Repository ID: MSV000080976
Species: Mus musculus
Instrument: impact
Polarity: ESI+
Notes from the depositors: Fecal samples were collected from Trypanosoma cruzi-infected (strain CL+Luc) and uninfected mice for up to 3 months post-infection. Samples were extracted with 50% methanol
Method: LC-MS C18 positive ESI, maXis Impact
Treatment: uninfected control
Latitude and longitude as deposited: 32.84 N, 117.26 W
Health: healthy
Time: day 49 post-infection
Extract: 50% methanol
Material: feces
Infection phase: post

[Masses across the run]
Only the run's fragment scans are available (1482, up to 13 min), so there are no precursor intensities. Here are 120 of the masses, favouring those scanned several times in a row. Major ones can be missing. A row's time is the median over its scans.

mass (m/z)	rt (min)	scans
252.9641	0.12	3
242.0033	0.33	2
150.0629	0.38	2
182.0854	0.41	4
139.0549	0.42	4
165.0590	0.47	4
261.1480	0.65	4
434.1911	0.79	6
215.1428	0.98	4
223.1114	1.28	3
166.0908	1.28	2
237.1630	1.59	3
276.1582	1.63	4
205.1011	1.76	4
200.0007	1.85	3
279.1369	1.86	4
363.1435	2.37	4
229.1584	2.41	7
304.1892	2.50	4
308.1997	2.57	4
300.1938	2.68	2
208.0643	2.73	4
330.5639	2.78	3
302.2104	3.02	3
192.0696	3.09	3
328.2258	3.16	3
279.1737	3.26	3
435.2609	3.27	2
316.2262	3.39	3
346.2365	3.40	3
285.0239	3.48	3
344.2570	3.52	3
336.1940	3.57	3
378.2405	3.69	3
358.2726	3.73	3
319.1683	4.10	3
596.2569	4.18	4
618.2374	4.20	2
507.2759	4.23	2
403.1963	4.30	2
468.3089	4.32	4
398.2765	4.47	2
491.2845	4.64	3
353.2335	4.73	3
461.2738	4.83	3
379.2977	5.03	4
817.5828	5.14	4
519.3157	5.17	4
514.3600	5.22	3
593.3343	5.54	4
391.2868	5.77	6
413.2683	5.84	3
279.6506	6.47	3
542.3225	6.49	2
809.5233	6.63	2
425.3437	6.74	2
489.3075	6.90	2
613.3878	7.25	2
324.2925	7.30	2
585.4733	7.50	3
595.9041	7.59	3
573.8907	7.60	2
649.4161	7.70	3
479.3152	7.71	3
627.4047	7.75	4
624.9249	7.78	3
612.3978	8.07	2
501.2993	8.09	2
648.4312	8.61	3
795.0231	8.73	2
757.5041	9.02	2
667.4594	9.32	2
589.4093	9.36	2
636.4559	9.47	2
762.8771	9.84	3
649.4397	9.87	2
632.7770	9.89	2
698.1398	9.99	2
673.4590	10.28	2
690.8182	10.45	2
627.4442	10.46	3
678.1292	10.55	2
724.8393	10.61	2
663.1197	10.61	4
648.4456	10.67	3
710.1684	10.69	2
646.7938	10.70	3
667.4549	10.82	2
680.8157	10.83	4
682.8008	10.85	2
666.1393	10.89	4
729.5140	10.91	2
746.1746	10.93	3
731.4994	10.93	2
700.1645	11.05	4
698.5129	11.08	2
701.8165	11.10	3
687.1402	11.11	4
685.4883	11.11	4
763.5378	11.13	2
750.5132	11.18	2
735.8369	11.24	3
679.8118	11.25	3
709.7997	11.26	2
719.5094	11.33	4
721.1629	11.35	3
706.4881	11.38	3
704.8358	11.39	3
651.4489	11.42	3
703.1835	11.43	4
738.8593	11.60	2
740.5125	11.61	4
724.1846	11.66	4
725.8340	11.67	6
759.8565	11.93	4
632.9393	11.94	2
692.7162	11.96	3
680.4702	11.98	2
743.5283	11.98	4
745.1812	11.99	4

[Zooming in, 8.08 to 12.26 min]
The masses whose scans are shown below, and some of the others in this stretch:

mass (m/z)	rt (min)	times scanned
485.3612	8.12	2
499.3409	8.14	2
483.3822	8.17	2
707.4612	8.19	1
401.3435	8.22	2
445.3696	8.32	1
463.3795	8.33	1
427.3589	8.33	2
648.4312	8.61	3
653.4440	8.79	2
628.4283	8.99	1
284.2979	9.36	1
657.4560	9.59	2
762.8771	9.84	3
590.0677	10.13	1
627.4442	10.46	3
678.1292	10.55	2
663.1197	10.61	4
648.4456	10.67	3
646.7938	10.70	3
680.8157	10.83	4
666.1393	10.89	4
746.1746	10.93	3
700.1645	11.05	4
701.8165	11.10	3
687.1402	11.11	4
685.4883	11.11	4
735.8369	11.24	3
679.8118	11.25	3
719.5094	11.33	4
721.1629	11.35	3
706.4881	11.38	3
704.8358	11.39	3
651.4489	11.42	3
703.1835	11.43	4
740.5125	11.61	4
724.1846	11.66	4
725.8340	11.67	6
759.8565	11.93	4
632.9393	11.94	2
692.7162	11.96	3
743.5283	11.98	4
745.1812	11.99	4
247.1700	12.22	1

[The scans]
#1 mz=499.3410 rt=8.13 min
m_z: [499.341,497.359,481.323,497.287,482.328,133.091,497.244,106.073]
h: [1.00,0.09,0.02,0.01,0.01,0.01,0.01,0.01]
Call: Ion formula probably C29H48NaO5+. This scan alone may not settle the call.

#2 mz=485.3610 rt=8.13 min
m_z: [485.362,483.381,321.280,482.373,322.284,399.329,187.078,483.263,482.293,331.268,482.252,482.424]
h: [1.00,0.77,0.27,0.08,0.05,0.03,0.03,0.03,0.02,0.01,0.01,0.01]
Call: Ion formula C29H50NaO4+; adduct and structure open. Another ion of the same compound would help confirm this.

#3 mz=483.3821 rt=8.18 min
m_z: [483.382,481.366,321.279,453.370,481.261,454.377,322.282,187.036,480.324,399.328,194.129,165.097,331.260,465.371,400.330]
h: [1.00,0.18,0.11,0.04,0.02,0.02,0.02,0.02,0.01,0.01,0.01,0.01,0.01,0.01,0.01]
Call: Ion formula probably C30H52NaO3+. This scan alone may not settle the call.

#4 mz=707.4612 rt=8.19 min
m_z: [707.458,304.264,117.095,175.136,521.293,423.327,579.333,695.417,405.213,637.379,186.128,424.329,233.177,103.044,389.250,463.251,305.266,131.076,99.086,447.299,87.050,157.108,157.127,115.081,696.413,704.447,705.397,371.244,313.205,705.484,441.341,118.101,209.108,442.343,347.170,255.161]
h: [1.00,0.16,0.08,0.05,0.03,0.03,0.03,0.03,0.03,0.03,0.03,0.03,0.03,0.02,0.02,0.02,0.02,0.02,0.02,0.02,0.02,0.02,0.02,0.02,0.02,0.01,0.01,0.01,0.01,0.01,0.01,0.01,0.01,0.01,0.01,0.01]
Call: Ion formula probably C34H68NaO13+. This scan alone may not settle the call.

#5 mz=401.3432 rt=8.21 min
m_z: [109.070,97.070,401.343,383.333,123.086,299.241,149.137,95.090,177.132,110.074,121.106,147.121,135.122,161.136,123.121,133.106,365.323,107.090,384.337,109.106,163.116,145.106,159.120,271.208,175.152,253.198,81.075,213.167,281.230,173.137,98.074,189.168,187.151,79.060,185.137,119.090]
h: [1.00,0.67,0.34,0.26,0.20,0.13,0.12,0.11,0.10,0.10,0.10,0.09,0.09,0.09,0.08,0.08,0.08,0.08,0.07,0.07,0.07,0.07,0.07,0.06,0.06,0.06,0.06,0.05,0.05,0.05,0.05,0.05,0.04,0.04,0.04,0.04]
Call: C27H45O2+; most likely C27H44O2 as [M+H]+. No structure assigned. Some main peaks are unassigned, so the spectrum may be mixed.

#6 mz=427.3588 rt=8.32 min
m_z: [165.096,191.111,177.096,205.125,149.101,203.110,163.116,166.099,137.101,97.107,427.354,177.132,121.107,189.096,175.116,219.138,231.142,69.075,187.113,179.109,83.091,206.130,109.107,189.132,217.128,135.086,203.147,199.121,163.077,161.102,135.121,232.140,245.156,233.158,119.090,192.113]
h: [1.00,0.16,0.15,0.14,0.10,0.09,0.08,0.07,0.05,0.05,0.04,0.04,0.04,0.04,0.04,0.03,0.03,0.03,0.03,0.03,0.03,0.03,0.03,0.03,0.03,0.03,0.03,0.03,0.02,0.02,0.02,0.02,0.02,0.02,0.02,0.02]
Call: Ion formula C29H47O2+; adduct and structure open. This scan alone may not settle the call. Some main peaks are unassigned, so the spectrum may be mixed.

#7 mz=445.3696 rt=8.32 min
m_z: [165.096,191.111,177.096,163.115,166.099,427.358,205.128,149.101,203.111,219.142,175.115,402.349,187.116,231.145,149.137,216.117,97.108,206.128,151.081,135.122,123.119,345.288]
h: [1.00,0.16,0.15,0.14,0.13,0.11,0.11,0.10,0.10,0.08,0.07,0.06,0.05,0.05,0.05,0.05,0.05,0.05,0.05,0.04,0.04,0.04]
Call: Ion formula C29H49O3+; adduct and structure open. This scan alone may not settle the call. Some main peaks are unassigned, so the spectrum may be mixed.

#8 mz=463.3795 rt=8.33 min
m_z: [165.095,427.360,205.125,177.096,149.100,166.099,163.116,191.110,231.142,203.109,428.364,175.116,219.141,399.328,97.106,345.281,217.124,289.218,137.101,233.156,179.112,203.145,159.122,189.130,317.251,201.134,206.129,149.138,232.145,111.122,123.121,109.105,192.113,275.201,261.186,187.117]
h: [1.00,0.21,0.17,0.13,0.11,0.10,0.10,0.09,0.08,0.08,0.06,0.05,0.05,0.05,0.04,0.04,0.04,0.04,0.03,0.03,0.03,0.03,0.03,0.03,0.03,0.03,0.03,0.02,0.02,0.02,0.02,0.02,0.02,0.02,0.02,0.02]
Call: Ion formula probably C29H51O4+. Another ion of the same compound would help confirm this. Some main peaks are unassigned, so the spectrum may be mixed.

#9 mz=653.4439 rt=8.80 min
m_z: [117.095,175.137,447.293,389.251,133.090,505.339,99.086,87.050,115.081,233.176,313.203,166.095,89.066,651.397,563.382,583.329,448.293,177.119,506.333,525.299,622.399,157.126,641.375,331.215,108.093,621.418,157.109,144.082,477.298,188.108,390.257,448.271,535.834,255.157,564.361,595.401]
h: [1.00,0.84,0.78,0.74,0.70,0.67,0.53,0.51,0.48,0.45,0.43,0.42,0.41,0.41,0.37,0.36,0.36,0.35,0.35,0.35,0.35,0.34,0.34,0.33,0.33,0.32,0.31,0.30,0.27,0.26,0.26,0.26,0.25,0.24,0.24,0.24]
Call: Precursor loses CH5N to 622.399, CH4O to 621.418. Low-mass fragments fit 144.082 C10H10N+.

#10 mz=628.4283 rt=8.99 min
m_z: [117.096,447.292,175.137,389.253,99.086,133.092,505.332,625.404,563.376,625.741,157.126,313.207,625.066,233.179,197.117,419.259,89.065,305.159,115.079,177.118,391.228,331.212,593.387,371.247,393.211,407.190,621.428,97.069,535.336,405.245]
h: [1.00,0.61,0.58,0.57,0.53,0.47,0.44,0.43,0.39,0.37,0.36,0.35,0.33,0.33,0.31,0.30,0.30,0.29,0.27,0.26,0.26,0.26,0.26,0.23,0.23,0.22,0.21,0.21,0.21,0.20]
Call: Likely siloxane background ion. This scan alone may not settle the call.

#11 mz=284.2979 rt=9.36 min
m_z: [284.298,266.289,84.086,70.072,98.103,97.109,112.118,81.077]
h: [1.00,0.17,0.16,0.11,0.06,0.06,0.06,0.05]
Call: Ion formula C18H38NO+; adduct and structure open. This scan alone may not settle the call.

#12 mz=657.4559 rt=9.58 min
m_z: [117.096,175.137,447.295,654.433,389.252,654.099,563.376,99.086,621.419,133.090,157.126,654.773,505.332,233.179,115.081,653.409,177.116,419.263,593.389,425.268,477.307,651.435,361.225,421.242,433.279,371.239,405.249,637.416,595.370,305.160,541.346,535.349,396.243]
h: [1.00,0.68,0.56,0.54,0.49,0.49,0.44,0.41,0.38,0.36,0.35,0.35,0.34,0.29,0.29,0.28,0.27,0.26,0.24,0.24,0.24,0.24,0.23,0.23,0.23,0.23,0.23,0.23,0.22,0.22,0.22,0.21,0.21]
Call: Ion formula probably C34H66NaO10+. The call may need more than this one scan. Some main peaks are unassigned, so the spectrum may be mixed.

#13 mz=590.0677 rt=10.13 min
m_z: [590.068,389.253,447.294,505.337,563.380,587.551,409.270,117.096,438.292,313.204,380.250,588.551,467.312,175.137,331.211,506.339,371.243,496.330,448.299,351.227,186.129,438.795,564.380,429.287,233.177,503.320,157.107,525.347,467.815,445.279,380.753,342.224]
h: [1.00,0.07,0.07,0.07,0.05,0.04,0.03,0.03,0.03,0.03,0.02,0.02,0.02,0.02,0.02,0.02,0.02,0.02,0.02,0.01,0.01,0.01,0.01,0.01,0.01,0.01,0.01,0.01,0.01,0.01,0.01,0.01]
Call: Likely inorganic or metal-containing ion. This scan alone may not settle the call.

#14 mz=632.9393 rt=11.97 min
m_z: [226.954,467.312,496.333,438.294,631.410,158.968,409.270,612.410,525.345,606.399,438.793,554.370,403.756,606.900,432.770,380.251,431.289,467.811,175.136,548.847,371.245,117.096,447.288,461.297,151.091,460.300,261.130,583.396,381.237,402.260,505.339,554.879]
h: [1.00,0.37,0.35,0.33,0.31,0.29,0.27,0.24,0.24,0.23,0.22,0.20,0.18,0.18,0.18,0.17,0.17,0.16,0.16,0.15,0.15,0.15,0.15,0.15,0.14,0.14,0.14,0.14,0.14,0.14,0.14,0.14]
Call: Likely inorganic or metal-containing ion. This scan alone may not settle the call.

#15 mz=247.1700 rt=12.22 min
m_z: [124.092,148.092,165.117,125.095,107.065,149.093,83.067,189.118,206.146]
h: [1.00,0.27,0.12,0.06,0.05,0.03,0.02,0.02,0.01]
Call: Ion formula probably C12H19N6+. This scan alone may not settle the call. Some main peaks are unassigned, so the spectrum may be mixed.

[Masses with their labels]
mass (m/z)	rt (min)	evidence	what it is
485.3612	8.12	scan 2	probably C29H50NaO4+
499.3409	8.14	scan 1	tentatively C29H48NaO5+
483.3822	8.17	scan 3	tentatively C30H52NaO3+
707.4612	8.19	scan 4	tentatively C34H68NaO13+, in a PEG-type series, so probably a contaminant
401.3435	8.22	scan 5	probably C27H44O2 [M+H]+ (the spectrum may be mixed)
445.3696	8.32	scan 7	probably C29H49O3+ (the spectrum may be mixed)
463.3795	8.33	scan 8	tentatively C29H51O4+ (the spectrum may be mixed)
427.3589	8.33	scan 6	probably C29H47O2+ (the spectrum may be mixed)
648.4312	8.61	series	likely an ethoxylated polymer, one of a series with steps of C2H4O
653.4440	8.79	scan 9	unknown
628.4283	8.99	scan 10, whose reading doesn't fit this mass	unknown
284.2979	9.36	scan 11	probably C18H38NO+
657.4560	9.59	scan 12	tentatively C34H66NaO10+ (the spectrum may be mixed), in a PEG-type series, so probably a contaminant
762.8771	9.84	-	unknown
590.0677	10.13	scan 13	probably an inorganic or metal-containing ion
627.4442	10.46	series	likely an ethoxylated polymer, one of a series with steps of C2H4O
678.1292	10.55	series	likely an ethoxylated polymer, one of a series with steps of C2H4O
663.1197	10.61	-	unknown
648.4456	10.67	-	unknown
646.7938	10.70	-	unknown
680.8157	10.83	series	likely an ethoxylated polymer, one of a series with steps of C2H4O
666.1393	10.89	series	likely an ethoxylated polymer, one of a series with steps of C2H4O
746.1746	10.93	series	likely an ethoxylated polymer, one of a series with steps of C2H4O
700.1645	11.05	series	likely an ethoxylated polymer, one of a series with steps of C2H4O
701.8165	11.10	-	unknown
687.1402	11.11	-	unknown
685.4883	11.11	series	likely an ethoxylated polymer, one of a series with steps of C2H4O
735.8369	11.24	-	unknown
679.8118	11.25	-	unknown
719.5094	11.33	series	likely an ethoxylated polymer, one of a series with steps of C2H4O
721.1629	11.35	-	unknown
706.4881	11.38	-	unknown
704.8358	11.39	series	likely an ethoxylated polymer, one of a series with steps of C2H4O
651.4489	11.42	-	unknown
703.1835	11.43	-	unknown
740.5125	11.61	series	likely an ethoxylated polymer, one of a series with steps of C2H4O
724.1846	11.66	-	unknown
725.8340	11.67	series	likely an ethoxylated polymer, one of a series with steps of C2H4O
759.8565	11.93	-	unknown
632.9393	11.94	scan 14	probably an inorganic or metal-containing ion
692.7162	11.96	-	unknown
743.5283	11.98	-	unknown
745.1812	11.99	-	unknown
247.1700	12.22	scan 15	tentatively C12H19N6+ (the spectrum may be mixed)